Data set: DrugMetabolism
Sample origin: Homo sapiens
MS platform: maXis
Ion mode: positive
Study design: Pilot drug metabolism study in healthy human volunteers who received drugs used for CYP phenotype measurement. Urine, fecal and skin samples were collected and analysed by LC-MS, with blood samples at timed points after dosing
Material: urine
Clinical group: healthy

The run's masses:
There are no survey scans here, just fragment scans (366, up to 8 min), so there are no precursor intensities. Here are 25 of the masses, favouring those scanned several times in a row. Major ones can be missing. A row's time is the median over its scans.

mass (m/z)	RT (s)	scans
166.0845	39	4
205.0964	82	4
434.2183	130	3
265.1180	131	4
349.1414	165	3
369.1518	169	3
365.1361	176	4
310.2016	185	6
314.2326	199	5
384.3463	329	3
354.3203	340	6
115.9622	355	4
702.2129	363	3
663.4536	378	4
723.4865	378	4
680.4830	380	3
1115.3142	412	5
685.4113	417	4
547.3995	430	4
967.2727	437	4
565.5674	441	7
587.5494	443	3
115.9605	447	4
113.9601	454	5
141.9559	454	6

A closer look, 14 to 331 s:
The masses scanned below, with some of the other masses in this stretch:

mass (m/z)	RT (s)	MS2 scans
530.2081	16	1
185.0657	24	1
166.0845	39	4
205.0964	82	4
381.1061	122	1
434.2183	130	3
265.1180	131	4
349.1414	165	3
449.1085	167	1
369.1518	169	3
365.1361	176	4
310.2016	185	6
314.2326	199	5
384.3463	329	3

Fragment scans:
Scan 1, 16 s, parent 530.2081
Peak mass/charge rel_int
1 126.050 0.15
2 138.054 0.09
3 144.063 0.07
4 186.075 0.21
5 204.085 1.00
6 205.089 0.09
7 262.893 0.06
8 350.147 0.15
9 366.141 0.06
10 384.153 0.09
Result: Likely formula C20H35NO15 ([M+H]+, ion C20H36NO15+). Confidence 0.82.
Assigned peaks:
138.054: C7H8NO2+
186.075: C8H12NO4+
204.085: C8H14NO5+
350.147: C14H24NO9+
366.141: C14H24NO10+
Chance of each structure for C20H35NO15 [M+H]+:
globo-H, CC(=O)NC1C(O)OC(CO)C(O)C1OC1OC(CO)C(O)C(O)C1OC1OC(C)C(O)C(O)C1O (0.09)
alpha-Fucp-(1->3)-GlcpNAc-(1->6)-Manp, CC(=O)NC1C(OCC2OC(O)C(O)C(O)C2O)OC(CO)C(O)C1OC1OC(C)C(O)C(O)C1O (0.04)
not listed (0.87)

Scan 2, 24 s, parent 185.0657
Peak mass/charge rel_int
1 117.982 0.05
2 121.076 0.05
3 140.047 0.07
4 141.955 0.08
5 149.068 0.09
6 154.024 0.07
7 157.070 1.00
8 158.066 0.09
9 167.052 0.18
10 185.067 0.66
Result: The ion is C6H9N4O3+. Possibly formed in the source. Confidence 0.91.
Assigned peaks:
154.024: C5H4N3O3+
157.070: C5H9N4O2+
185.067: C6H9N4O3+ (precursor)

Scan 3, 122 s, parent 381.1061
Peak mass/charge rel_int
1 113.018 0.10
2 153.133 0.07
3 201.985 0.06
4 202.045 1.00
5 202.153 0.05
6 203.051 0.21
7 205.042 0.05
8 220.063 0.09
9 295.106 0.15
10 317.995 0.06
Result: The ion is C18H18N2NaO6+. Confidence 0.96. Likely class: Benzene and substituted derivatives.
Assigned peaks:
202.045: C9H9NNaO3+
205.042: C4H10N2NaO6+

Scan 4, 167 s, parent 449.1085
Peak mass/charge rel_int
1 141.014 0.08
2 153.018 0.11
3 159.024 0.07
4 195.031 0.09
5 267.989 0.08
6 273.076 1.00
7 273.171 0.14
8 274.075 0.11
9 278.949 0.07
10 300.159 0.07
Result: The ion is C21H21O11+. Confidence 0.97. Likely class: Flavonoids.
Assigned peaks:
153.018: C7H5O4+
273.076: C15H13O5+

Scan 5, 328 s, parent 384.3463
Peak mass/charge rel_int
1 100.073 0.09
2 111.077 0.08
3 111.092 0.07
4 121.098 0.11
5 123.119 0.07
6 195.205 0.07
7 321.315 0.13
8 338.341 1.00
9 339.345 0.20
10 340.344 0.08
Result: The ion is C23H46NO3+. Confidence 0.91.
Assigned peaks:
321.315: C22H41O+
338.341: C22H44NO+

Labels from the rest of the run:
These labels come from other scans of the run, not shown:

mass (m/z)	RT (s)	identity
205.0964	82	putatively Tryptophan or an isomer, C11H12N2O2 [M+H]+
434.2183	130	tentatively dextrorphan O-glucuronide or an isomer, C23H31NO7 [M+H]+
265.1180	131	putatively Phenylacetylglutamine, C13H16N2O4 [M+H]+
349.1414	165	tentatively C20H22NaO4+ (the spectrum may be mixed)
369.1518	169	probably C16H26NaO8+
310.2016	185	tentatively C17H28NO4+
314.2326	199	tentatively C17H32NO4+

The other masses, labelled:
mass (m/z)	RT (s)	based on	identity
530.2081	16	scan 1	probably C20H35NO15 [M+H]+
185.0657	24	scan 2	probably C6H9N4O3+
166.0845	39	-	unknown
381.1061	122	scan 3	C18H18N2NaO6+
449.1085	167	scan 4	C21H21O11+
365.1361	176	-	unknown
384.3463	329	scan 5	C23H46NO3+